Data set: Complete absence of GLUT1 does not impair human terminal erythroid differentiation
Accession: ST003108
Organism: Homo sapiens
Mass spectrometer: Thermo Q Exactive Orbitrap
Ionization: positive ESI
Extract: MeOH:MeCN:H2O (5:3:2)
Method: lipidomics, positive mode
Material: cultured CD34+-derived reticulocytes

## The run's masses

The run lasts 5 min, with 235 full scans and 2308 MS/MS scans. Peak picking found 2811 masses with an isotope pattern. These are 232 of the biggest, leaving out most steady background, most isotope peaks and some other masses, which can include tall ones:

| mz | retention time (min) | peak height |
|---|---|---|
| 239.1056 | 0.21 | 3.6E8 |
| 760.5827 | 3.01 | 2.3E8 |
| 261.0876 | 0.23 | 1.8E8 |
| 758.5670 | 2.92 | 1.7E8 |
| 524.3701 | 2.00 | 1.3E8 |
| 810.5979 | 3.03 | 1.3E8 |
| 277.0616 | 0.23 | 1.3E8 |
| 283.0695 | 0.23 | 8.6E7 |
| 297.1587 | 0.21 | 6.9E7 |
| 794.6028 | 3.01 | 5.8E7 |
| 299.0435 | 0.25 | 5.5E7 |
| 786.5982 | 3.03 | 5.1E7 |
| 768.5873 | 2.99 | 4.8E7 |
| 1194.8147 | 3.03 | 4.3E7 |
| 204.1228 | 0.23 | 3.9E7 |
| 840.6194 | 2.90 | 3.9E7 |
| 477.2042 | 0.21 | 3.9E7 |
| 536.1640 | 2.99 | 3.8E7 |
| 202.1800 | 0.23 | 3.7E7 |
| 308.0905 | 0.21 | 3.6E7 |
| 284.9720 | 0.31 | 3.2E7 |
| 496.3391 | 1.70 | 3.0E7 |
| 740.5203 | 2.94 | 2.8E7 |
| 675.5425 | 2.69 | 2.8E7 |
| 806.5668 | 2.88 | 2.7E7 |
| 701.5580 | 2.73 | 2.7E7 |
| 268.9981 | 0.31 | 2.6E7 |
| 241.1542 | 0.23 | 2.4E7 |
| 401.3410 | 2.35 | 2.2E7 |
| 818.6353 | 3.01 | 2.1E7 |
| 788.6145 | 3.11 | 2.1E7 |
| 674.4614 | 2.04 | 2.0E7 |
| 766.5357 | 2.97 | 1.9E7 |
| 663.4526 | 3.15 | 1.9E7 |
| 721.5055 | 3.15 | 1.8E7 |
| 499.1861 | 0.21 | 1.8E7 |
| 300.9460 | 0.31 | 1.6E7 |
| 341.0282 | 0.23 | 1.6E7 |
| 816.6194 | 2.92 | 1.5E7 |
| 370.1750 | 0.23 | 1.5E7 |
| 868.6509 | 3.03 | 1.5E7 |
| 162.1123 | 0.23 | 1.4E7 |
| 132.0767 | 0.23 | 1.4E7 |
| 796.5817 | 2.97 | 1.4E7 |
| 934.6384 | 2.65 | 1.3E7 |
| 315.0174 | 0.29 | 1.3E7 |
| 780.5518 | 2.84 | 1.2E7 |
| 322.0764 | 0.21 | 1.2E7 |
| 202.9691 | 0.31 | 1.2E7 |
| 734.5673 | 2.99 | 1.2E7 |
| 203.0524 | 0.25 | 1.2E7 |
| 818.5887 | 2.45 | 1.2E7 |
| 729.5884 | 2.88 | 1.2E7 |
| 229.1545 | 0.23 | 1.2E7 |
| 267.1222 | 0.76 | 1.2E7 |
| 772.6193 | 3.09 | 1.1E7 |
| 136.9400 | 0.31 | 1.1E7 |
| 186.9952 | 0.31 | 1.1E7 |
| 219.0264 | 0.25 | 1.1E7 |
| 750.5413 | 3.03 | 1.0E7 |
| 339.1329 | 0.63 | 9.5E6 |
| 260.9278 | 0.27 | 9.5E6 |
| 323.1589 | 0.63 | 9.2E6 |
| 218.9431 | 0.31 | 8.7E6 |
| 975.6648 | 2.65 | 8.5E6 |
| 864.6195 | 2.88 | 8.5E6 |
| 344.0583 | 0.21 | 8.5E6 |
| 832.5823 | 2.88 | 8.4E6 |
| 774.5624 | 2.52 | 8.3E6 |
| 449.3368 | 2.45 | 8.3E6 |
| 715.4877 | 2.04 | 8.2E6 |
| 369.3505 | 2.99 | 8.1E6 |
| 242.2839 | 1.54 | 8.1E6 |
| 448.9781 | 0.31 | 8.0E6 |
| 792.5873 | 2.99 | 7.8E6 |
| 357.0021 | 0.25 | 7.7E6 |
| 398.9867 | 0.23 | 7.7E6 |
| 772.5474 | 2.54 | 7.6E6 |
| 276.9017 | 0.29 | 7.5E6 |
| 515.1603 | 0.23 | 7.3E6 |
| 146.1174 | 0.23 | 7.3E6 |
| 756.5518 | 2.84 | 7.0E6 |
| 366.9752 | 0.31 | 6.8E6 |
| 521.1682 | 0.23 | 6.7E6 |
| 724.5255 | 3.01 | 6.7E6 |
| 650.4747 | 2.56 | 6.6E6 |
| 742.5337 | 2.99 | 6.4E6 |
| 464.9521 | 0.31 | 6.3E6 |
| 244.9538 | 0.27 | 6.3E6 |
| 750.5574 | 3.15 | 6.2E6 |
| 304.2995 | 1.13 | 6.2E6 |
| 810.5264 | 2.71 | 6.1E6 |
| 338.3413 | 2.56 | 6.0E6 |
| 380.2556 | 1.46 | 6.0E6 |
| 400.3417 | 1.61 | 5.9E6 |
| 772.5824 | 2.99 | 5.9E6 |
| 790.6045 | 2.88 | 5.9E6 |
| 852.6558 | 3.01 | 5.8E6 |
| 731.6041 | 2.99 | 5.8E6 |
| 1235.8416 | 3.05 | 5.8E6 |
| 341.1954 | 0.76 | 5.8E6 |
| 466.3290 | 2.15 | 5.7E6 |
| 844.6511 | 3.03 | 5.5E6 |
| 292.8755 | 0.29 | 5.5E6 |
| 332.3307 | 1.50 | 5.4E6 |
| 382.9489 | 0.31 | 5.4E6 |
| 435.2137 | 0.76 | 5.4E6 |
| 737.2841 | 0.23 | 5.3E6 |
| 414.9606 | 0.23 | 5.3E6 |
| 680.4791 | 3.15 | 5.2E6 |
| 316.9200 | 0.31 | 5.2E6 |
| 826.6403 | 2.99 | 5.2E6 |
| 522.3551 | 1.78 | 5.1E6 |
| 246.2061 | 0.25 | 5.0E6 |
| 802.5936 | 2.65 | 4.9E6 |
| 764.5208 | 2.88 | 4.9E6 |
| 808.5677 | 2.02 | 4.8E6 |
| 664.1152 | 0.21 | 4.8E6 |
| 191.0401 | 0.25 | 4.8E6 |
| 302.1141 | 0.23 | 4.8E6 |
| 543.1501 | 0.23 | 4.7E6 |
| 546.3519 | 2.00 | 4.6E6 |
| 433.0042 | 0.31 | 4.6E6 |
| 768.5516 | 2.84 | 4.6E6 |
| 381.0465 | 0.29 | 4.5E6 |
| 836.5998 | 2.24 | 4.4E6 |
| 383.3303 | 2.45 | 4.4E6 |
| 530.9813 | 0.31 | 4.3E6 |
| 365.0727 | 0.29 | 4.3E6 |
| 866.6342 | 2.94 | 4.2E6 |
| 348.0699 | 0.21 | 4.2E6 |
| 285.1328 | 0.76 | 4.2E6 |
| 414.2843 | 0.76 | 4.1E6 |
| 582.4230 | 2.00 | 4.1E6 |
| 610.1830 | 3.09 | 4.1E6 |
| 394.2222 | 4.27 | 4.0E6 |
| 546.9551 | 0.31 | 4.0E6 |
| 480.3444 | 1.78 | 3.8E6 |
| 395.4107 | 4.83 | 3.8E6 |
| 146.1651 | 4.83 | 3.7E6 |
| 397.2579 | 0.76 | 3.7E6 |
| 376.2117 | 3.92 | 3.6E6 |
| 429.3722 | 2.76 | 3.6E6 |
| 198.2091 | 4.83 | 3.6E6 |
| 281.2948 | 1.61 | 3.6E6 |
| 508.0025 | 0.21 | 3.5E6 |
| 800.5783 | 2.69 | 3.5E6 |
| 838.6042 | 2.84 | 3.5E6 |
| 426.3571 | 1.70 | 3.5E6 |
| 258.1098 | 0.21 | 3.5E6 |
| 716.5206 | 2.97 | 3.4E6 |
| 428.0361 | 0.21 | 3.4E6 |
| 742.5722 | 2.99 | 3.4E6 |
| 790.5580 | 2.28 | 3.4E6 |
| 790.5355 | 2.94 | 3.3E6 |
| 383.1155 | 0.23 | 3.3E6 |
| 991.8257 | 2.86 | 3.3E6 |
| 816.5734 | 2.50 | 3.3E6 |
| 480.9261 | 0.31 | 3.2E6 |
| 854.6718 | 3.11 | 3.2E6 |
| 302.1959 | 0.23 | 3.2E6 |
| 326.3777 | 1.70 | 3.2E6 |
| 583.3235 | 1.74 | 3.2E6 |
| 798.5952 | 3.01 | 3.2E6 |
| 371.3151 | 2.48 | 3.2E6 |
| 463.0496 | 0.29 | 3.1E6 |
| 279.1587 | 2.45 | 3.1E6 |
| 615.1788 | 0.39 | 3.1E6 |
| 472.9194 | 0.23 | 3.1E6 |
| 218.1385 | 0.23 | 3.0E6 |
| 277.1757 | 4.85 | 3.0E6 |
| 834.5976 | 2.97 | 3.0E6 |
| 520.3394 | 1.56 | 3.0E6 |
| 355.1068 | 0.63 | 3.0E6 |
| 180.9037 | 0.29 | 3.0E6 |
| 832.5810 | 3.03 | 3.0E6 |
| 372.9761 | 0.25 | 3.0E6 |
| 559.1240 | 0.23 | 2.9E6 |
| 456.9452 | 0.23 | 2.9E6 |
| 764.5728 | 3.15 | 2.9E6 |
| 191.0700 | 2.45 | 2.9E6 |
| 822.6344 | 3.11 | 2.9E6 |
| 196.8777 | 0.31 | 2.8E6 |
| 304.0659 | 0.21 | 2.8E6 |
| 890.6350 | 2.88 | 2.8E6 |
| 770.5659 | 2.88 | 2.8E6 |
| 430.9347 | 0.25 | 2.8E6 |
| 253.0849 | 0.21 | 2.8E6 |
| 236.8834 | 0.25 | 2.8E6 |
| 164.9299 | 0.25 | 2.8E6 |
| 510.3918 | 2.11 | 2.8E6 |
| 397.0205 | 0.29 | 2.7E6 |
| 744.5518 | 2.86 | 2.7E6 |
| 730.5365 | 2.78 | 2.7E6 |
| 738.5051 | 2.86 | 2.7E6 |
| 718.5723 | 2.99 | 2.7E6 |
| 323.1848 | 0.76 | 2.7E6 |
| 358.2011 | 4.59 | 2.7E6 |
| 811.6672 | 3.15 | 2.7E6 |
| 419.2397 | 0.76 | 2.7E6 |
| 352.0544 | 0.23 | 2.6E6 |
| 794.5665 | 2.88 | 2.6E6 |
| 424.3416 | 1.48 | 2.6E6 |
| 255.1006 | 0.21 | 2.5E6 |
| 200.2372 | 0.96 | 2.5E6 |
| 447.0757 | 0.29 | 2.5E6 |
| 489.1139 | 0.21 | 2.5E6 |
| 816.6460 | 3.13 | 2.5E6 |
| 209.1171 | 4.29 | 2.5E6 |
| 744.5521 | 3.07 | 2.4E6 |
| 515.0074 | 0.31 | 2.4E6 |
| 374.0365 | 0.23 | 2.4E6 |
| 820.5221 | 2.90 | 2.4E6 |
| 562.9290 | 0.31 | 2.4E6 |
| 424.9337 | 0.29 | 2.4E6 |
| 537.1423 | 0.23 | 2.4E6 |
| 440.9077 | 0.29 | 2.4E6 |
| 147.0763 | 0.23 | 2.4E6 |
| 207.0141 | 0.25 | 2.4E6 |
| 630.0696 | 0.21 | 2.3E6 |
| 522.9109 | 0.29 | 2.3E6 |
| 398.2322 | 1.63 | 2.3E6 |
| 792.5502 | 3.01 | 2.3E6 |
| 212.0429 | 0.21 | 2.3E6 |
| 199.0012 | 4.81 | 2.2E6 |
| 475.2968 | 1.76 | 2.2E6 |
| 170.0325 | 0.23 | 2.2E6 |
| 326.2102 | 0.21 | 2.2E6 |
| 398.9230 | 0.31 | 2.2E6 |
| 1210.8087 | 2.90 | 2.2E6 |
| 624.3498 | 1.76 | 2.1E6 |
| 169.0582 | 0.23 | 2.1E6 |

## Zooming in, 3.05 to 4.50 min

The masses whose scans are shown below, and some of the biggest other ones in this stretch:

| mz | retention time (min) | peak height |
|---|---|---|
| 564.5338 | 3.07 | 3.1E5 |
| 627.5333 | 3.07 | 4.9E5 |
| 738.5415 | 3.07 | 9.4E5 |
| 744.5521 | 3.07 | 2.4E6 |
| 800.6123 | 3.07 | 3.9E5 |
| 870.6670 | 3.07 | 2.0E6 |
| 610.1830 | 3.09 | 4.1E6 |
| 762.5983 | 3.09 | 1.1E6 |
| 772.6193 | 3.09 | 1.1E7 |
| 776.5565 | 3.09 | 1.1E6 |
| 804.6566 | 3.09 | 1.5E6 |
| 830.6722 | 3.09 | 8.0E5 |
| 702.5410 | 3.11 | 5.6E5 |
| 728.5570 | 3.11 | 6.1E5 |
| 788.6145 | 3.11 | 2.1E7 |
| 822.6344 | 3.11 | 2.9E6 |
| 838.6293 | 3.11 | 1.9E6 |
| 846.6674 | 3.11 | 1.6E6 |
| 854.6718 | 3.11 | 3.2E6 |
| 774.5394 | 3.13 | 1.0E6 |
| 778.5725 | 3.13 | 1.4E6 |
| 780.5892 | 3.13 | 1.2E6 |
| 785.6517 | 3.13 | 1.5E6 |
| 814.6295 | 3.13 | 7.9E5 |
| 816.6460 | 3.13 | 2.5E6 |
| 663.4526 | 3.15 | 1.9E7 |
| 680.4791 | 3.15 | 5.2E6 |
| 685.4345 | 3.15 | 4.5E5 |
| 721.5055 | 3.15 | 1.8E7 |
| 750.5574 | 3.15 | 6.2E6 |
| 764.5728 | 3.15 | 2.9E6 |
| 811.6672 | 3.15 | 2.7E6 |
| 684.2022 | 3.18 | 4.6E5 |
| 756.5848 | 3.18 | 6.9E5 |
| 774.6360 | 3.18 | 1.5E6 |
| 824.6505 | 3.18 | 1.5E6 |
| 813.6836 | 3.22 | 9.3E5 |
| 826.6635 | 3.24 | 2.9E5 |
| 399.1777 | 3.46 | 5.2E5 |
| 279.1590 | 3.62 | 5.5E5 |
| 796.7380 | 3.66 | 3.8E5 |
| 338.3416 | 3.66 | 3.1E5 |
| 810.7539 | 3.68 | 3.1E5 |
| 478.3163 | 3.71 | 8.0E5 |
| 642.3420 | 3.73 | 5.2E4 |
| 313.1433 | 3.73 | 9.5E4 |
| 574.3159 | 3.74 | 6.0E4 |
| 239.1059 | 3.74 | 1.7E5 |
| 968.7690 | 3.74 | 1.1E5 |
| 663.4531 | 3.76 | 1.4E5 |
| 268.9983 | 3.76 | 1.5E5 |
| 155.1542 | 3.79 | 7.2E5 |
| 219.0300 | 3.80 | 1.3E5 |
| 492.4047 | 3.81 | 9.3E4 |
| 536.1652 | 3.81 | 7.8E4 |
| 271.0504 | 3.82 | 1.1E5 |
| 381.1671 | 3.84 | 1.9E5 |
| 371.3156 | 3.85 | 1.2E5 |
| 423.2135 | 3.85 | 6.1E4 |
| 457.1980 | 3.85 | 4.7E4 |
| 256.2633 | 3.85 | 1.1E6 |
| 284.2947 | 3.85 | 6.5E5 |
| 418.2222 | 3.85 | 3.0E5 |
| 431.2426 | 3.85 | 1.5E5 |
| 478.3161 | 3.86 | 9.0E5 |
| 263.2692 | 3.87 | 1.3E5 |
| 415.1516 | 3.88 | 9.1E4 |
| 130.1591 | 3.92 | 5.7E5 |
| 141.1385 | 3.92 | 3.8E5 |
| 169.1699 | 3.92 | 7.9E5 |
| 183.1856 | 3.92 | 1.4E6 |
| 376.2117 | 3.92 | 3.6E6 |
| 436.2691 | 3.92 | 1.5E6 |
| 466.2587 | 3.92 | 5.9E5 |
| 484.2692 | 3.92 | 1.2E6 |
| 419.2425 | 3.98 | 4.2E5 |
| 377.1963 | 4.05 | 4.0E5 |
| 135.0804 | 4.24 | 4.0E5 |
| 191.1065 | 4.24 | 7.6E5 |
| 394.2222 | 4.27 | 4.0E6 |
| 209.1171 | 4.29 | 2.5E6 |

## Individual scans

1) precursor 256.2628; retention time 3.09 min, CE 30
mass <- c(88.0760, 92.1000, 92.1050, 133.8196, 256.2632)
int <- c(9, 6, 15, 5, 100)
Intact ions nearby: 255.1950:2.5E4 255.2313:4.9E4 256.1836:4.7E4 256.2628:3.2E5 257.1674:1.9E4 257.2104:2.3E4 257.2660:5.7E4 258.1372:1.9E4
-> Ion formula probably C16H34NO+.

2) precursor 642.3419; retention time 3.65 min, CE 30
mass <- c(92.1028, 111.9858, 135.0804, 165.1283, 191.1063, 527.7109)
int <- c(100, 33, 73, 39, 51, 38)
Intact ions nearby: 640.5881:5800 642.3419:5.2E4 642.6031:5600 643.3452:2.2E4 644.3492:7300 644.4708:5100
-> Ion formula probably C39H48NO7+. Much of the strong signal is not assigned to this ion.

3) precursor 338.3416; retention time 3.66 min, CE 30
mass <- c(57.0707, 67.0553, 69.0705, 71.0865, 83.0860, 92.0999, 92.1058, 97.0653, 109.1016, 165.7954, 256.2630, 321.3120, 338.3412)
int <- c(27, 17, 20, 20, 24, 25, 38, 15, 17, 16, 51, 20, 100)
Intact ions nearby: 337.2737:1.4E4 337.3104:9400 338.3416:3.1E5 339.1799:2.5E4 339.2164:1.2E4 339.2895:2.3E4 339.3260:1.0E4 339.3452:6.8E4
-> Ion formula probably C22H44NO+.

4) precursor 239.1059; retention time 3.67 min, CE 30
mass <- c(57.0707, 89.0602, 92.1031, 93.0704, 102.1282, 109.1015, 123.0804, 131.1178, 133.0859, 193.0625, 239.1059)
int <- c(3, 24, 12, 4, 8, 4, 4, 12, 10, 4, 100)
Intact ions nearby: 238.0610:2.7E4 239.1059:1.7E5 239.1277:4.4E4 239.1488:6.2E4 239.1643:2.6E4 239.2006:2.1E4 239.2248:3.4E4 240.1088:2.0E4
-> Ion formula probably C8H19N2O4S+. The call may need more than this one scan. (p = 0.74) The spectrum may be mixed.
Peaks: m/z 239.1059 precursor | m/z 133.0859 C6H13O3+ | m/z 131.1178 C6H15N2O+ | m/z 123.0804 C8H11O+ | m/z 109.1015 C8H13+ | m/z 102.1282 C6H16N+ | m/z 93.0704 C7H9+ | m/z 89.0602 C4H9O2+ | m/z 57.0707 C4H9+
Candidates for C8H18N2O4S [M+H]+, with the chance of each: 4-(2-Hydroxyethyl)-1-piperazineethanesulfonic acid, O=S(=O)(O)CCN1CCN(CCO)CC1: 35% | not listed: 65%

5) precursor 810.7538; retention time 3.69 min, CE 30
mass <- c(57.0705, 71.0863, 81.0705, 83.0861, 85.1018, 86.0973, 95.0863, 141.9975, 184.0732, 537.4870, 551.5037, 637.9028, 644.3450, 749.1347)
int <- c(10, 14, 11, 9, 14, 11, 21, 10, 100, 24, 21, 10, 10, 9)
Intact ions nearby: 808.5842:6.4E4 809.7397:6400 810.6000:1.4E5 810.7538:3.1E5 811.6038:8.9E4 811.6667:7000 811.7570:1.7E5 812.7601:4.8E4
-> Precursor ion composition C50H100NO6+; no structure assigned.
Peaks: m/z 551.5037 C35H67O4+ | m/z 95.0863 C7H11+ | m/z 86.0973 C5H12N+ | m/z 85.1018 C6H13+ | m/z 83.0861 C6H11+ | m/z 81.0705 C6H9+ | m/z 71.0863 C5H11+ | m/z 57.0705 C4H9+

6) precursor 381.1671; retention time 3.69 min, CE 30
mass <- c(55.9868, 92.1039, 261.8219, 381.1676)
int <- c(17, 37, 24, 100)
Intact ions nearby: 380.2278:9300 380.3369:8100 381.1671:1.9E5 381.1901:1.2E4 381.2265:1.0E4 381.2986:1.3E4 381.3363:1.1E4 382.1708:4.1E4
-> The ion is C21H26NaO5+. This ion alone may not settle the call.

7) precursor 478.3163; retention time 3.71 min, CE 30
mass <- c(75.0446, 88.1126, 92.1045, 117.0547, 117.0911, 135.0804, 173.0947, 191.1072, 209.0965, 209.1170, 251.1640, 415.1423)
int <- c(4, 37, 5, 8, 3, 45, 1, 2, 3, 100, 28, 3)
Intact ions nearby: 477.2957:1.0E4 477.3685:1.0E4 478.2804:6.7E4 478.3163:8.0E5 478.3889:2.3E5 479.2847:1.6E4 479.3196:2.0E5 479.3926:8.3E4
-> Ion formula probably C27H44NO6+. (p = 0.81). Likely class: Benzene and substituted derivatives.
Peaks: m/z 209.1170 C12H17O3+ | m/z 135.0804 C9H11O+ | m/z 117.0547 C5H9O3+ | m/z 75.0446 C3H7O2+

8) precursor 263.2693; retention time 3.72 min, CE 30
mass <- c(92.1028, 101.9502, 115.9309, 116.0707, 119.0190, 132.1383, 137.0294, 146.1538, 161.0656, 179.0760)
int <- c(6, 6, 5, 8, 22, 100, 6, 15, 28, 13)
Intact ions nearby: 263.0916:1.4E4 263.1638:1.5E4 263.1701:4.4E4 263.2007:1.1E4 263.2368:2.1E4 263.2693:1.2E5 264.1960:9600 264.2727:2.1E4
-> Ion formula probably C14H35N2O2+. (p = 0.83) The spectrum may be mixed.
Peaks: m/z 146.1538 C8H20NO+ | m/z 132.1383 C7H18NO+

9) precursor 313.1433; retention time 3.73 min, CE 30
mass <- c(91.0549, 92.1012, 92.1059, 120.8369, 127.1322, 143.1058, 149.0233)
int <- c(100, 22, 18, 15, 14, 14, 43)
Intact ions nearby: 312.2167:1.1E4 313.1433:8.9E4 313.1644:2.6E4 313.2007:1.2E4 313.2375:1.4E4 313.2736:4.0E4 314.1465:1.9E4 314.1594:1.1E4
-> Tentatively Benzyl butyl phthalate, CCCCOC(=O)c1ccccc1C(=O)OCc1ccccc1 or a related isomer (C19H20O4, [M+H]+). (p = 0.67) Likely class: Benzene and substituted derivatives. This scan alone may not settle the call. The spectrum may be mixed.
Peaks: m/z 149.0233 C8H5O3+ | m/z 91.0549 C7H7+

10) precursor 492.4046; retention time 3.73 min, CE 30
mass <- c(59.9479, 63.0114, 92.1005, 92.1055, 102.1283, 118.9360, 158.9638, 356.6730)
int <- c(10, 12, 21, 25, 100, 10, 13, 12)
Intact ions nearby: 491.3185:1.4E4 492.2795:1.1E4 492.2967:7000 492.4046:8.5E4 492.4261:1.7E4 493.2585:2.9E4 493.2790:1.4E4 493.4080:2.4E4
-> Ion formula probably C30H54NO4+. This scan alone may not settle the call. (p = 0.87).
Peaks: m/z 102.1283 C6H16N+ | m/z 63.0114 C4HN+•

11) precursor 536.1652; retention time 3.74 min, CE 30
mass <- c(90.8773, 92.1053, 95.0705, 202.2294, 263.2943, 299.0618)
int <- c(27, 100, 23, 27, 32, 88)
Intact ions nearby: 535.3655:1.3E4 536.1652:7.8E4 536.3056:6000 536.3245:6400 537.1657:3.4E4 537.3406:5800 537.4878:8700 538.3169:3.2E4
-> Reads as siloxane background ion. This scan alone may not settle the call. (p = 0.93)

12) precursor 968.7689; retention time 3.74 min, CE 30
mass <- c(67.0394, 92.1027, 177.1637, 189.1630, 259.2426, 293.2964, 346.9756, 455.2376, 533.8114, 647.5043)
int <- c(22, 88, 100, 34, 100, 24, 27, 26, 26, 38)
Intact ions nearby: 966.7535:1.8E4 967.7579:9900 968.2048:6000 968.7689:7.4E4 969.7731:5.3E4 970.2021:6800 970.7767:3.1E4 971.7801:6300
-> [M+NH4]+ of TG 60:12, C63H98O6 (rule-based lipid annotation).
Peaks: m/z 647.5043 C43H67O4+ | m/z 455.2376 C34H31O+ | m/z 259.2426 C19H31+ | m/z 177.1637 C13H21+

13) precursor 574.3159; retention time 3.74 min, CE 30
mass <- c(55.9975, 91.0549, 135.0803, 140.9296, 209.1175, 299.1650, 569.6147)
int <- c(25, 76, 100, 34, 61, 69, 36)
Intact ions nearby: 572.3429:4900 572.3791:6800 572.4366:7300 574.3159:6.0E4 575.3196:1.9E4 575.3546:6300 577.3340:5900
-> [M+NH4]+ of C35H40O6; best candidate, uncertain: CC(C)(c1ccc(OCC(O)COCc2ccccc2)cc1)c1ccc(OCC(O)COCc2ccccc2)cc1. (p = 0.69). Likely class: Benzene and substituted derivatives.
Peaks: m/z 299.1650 C19H23O3+ | m/z 209.1175 C12H17O3+ | m/z 135.0803 C9H11O+ | m/z 91.0549 C7H7+
Candidates for C35H40O6 [M+NH4]+, with the chance of each: CC(C)(c1ccc(OCC(O)COCc2ccccc2)cc1)c1ccc(OCC(O)COCc2ccccc2)cc1: 69% | not listed: 31%

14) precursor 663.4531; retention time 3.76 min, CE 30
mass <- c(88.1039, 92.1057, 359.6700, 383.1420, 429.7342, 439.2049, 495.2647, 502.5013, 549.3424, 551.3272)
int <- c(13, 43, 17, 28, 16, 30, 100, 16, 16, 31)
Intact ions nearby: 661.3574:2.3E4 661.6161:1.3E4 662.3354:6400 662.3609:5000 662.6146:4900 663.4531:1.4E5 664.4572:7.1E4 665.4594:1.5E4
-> The ion is C42H64O4P+. This scan alone may not settle the call.

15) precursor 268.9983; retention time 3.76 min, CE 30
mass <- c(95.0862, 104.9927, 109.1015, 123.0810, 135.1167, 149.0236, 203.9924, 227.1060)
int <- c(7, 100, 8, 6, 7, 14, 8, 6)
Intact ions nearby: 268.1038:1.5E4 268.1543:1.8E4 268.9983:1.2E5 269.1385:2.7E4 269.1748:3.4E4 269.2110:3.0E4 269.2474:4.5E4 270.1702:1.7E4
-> Probably not a sample metabolite as such: salt cluster ion, C6H9O6Na4+. (p = 0.97) The spectrum may be mixed.

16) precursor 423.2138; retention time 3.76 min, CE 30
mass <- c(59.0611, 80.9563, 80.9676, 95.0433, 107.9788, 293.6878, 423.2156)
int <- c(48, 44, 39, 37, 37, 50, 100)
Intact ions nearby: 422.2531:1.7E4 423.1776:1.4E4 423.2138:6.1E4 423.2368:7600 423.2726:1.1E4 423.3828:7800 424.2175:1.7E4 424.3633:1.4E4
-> The ion is C24H32NaO5+. This ion alone may not settle the call. Much of the strong signal is not assigned to this ion.

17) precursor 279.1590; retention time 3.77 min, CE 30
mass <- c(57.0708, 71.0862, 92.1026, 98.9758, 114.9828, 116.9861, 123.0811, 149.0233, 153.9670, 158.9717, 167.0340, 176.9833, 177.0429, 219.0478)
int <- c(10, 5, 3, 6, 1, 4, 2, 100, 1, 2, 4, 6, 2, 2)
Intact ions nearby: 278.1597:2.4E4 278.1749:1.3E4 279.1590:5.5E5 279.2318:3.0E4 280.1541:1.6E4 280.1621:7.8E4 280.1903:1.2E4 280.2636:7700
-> [M+H]+ of C16H22O4; best candidate, uncertain: MEHP, CCCCC(CC)COC(=O)c1ccccc1C(=O)O. (p = 0.55). Likely class: Benzene and substituted derivatives.
Peaks: m/z 167.0340 C8H7O4+ | m/z 149.0233 C8H5O3+ | m/z 71.0862 C5H11+ | m/z 57.0708 C4H9+
Candidates for C16H22O4 [M+H]+, with the chance of each: MEHP, CCCCC(CC)COC(=O)c1ccccc1C(=O)O: 55% | Dibutyl phthalate, CCCCOC(=O)c1ccccc1C(=O)OCCCC: 8% | Octyl hydrogen phthalate, CCCCCCCCOC(=O)c1ccccc1C(=O)O: 6% | Diisobutyl phthalate, CC(C)COC(=O)c1ccccc1C(=O)OCC(C)C: 4% | not listed: 27%

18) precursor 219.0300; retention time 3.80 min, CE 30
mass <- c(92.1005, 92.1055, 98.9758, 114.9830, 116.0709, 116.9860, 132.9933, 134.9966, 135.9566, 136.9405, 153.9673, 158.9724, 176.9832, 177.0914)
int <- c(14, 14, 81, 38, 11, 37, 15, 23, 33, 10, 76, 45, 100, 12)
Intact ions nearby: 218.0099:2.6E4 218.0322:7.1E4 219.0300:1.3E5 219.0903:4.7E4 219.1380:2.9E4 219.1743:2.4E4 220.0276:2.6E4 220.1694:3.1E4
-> Reads as inorganic or metal-containing ion. (p = 0.80) The spectrum may be mixed.

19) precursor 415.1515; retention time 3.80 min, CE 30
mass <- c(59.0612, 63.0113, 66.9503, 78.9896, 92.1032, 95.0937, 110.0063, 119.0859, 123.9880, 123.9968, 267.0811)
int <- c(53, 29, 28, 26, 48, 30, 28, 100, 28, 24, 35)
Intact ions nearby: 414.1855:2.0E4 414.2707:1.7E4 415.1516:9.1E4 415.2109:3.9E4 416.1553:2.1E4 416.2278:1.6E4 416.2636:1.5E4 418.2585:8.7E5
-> The ion is C21H28KO6+. This ion alone may not settle the call. Much of the strong signal is not assigned to this ion.

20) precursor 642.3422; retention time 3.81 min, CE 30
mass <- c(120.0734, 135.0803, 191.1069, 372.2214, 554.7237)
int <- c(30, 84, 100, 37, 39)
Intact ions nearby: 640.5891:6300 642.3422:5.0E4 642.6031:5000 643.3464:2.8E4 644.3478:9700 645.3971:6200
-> Likely formula C39H44O7 ([M+NH4]+, ion C39H48NO7+). (p = 0.80).
Peaks: m/z 191.1069 C12H15O2+ | m/z 135.0803 C9H11O+
Candidates for C39H44O7 [M+NH4]+, with the chance of each: CC(C)(c1ccc(OCC(O)COc2ccc(C(C)(C)c3ccc(OCC4CO4)cc3)cc2)cc1)c1ccc(OCC2CO2)cc1: 48% | not listed: 52%

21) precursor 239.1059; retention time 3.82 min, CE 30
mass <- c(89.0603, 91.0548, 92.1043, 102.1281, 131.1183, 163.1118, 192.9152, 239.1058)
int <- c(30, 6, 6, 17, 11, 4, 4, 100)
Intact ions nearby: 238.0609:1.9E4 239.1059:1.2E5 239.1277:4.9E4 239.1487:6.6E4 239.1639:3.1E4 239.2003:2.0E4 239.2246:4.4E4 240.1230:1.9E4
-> [M+H]+ of C8H18N2O4S; best candidate, uncertain: 4-(2-Hydroxyethyl)-1-piperazineethanesulfonic acid, O=S(=O)(O)CCN1CCN(CCO)CC1. (p = 0.57) The spectrum may be mixed.
Peaks: m/z 239.1058 precursor | m/z 131.1183 C6H15N2O+ | m/z 102.1281 C6H16N+ | m/z 91.0548 C7H7+ | m/z 89.0603 C4H9O2+

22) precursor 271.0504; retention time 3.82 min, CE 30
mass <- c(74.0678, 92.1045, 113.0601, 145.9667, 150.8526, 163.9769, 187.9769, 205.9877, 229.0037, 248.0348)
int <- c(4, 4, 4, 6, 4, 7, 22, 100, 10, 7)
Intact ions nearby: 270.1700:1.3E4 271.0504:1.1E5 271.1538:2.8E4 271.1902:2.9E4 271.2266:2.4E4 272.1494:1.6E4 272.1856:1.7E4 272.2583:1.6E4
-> Reads as inorganic or metal-containing ion. (p = 0.80)

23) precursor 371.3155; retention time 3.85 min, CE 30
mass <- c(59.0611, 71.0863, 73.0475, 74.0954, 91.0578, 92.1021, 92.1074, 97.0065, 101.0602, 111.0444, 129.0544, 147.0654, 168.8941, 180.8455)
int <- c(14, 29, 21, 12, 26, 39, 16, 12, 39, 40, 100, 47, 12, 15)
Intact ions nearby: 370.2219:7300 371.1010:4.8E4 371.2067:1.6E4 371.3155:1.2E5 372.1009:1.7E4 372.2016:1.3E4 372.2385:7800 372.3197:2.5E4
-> The ion is C22H43O4+. This scan alone may not settle the call. (p = 0.94).
Peaks: m/z 147.0654 C6H11O4+ | m/z 129.0544 C6H9O3+ | m/z 111.0444 C6H7O2+ | m/z 101.0602 C5H9O2+ | m/z 71.0863 C5H11+

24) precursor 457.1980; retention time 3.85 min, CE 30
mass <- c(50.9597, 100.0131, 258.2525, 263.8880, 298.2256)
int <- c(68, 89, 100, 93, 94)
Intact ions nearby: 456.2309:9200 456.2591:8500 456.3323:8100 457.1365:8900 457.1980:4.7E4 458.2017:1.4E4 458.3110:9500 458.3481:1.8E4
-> The ion is C24H34KO6+. This ion alone may not settle the call. Much of the strong signal is not assigned to this ion.

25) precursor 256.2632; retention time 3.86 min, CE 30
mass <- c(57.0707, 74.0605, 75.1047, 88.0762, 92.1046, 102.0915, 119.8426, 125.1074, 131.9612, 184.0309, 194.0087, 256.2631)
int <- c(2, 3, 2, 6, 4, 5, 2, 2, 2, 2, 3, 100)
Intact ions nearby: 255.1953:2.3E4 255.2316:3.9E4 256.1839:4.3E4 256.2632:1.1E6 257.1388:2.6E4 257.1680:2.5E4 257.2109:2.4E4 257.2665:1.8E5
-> Tentatively Palmitamide, CCCCCCCCCCCCCCCC(N)=O or a related isomer (C16H33NO, [M+H]+). (p = 0.69).
Peaks: m/z 256.2631 precursor | m/z 102.0915 C5H12NO+ | m/z 88.0762 C4H10NO+ | m/z 74.0605 C3H8NO+ | m/z 57.0707 C4H9+
Candidates for C16H33NO [M+H]+, with the chance of each: Palmitamide, CCCCCCCCCCCCCCCC(N)=O: 26% | not listed: 74%

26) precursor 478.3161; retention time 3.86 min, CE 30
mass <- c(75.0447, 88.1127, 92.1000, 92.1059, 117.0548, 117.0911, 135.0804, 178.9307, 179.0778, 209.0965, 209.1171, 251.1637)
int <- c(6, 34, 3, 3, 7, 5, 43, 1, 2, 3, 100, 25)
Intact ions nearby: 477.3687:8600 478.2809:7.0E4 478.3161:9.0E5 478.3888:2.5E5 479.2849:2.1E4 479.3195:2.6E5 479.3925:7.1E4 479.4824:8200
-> Ion formula probably C27H44NO6+. (p = 0.81). Likely class: Benzene and substituted derivatives.
Peaks: m/z 209.1171 C12H17O3+ | m/z 135.0804 C9H11O+ | m/z 117.0911 C6H13O2+ | m/z 117.0548 C5H9O3+ | m/z 75.0447 C3H7O2+

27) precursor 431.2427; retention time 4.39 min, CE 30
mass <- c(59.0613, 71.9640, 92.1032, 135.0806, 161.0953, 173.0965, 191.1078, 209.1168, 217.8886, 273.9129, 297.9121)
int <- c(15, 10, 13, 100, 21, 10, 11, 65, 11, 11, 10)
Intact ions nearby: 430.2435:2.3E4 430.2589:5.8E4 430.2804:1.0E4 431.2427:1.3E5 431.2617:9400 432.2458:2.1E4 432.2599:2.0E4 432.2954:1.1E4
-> Ion formula probably C25H35O6+. This scan alone may not settle the call.

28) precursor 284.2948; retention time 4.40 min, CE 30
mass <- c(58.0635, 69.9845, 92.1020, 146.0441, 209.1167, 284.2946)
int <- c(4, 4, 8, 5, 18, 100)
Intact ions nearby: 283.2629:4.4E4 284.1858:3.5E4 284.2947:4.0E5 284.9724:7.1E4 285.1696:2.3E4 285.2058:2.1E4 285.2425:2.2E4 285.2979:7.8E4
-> The ion is C18H38NO+.

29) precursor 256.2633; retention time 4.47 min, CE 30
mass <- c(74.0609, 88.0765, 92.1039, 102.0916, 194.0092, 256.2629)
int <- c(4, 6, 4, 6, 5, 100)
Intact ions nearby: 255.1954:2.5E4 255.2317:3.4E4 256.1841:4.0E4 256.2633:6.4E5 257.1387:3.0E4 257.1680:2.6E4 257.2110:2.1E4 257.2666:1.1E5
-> [M+H]+ of C16H33NO; probably Palmitamide, CCCCCCCCCCCCCCCC(N)=O or a near isomer. (p = 0.83).
Peaks: m/z 256.2629 precursor | m/z 102.0916 C5H12NO+ | m/z 88.0765 C4H10NO+ | m/z 74.0609 C3H8NO+
Candidates for C16H33NO [M+H]+, with the chance of each: Palmitamide, CCCCCCCCCCCCCCCC(N)=O: 24% | not listed: 76%

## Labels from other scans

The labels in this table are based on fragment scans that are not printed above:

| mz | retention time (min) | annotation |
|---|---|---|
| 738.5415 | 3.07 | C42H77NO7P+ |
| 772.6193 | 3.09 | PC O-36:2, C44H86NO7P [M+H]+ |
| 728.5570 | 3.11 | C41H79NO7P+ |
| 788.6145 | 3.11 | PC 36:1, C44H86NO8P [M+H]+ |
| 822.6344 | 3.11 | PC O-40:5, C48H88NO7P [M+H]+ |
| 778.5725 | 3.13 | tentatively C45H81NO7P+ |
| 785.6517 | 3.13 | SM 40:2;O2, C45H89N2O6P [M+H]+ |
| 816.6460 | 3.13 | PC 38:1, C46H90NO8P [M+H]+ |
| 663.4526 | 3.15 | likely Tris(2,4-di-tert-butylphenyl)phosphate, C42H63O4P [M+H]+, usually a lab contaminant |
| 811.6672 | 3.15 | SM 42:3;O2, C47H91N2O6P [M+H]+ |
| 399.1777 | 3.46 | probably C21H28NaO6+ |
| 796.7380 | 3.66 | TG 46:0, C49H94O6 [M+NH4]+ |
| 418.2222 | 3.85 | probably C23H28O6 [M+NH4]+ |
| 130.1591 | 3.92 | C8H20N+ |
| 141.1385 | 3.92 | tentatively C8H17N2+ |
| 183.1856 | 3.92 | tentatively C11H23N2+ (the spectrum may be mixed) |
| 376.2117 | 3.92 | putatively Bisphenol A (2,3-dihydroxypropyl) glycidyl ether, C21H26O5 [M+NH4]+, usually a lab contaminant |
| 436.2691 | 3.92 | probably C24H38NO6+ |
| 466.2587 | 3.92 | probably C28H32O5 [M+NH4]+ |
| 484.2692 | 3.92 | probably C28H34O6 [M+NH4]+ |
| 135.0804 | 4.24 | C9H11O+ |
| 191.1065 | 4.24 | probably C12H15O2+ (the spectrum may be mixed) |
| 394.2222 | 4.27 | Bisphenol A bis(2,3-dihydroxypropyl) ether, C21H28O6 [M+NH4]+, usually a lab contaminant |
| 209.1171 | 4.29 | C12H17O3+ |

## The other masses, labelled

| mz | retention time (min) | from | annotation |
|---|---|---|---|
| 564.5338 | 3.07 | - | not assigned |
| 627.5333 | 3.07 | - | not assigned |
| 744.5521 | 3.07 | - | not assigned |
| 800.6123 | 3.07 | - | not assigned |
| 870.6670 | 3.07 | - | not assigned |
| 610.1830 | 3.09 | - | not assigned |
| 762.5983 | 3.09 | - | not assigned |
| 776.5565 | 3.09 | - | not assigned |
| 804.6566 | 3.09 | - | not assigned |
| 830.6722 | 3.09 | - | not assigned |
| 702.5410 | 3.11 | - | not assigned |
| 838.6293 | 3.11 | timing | probably [M+Na]+ of the molecule that gives 816.6460 (PC 38:1) |
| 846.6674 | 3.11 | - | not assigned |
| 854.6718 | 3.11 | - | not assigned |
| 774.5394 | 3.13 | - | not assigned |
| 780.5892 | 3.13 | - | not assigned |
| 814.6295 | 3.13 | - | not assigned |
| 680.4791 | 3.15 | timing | probably [M+NH4]+ of the molecule that gives 663.4526 (likely Tris(2,4-di-tert-butylphenyl)phosphate), usually a lab contaminant |
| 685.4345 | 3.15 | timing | probably [M+Na]+ of the molecule that gives 663.4526 (likely Tris(2,4-di-tert-butylphenyl)phosphate), usually a lab contaminant |
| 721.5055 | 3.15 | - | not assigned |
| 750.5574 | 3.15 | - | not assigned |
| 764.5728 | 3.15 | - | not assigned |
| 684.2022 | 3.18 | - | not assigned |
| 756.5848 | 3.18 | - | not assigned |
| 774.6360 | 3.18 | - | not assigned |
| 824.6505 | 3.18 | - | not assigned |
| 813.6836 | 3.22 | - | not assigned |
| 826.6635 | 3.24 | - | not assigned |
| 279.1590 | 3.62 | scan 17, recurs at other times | tentatively MEHP, C16H22O4 [M+H]+, usually a lab contaminant (perhaps background, or a peak's tail) |
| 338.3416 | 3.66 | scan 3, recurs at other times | tentatively C22H44NO+ (perhaps background, or a peak's tail) |
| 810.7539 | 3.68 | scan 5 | C50H100NO6+ |
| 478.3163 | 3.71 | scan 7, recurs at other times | tentatively C27H44NO6+ (perhaps background, or a peak's tail) |
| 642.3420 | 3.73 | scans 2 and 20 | probably C39H44O7 [M+NH4]+ |
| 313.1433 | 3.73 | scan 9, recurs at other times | tentatively Benzyl butyl phthalate or an isomer, C19H20O4 [M+H]+ (the spectrum may be mixed), usually a lab contaminant (perhaps background, or a peak's tail) |
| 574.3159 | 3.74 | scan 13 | tentatively CC(C)(c1ccc(OCC(O)COCc2ccccc2)cc1)c1ccc(OCC(O)COCc2ccccc2)cc1, C35H40O6 [M+NH4]+ |
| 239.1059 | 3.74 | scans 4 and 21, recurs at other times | tentatively 4-(2-Hydroxyethyl)-1-piperazineethanesulfonic acid, C8H18N2O4S [M+H]+ (the spectrum may be mixed), usually a lab contaminant (perhaps background, or a peak's tail) |
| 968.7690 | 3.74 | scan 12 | TG 60:12, C63H98O6 [M+NH4]+ |
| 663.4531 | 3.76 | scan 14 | probably C42H64O4P+ |
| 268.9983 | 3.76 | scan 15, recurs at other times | probably a salt cluster ion (perhaps background, or a peak's tail) |
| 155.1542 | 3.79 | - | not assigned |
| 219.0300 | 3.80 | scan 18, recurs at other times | probably an inorganic or metal-containing ion (perhaps background, or a peak's tail) |
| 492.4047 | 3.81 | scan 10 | tentatively C30H54NO4+ |
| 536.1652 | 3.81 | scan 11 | probably a siloxane background ion |
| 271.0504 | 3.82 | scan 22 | probably an inorganic or metal-containing ion |
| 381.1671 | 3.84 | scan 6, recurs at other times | probably C21H26NaO5+ (perhaps background, or a peak's tail) |
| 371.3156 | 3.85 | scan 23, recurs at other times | probably C22H43O4+ (perhaps background, or a peak's tail) |
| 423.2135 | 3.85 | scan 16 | probably C24H32NaO5+ (the spectrum may be mixed) |
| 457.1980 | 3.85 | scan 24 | probably C24H34KO6+ (the spectrum may be mixed) |
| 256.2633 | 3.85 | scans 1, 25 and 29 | likely Palmitamide or an isomer, C16H33NO [M+H]+, usually a lab contaminant |
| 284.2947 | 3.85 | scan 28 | probably C18H38NO+ |
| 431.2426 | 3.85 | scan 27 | tentatively C25H35O6+ |
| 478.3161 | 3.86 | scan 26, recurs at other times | tentatively C27H44NO6+ (perhaps background, or a peak's tail) |
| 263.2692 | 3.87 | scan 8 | tentatively C14H35N2O2+ (the spectrum may be mixed) |
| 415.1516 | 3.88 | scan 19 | probably C21H28KO6+ (the spectrum may be mixed) |
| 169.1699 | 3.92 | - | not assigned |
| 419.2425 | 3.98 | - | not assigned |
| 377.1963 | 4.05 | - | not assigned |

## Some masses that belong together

- At 3.13 min, 2 masses probably come from one molecule, PC 38:1 (C46H90NO8P): 816.6460 [M+H]+ and 838.6293 [M+Na]+.
- At 3.15 min, 3 masses probably come from one molecule, likely Tris(2,4-di-tert-butylphenyl)phosphate (C42H63O4P), usually a lab contaminant: 663.4526 [M+H]+, 685.4345 [M+Na]+ and 680.4791 [M+NH4]+.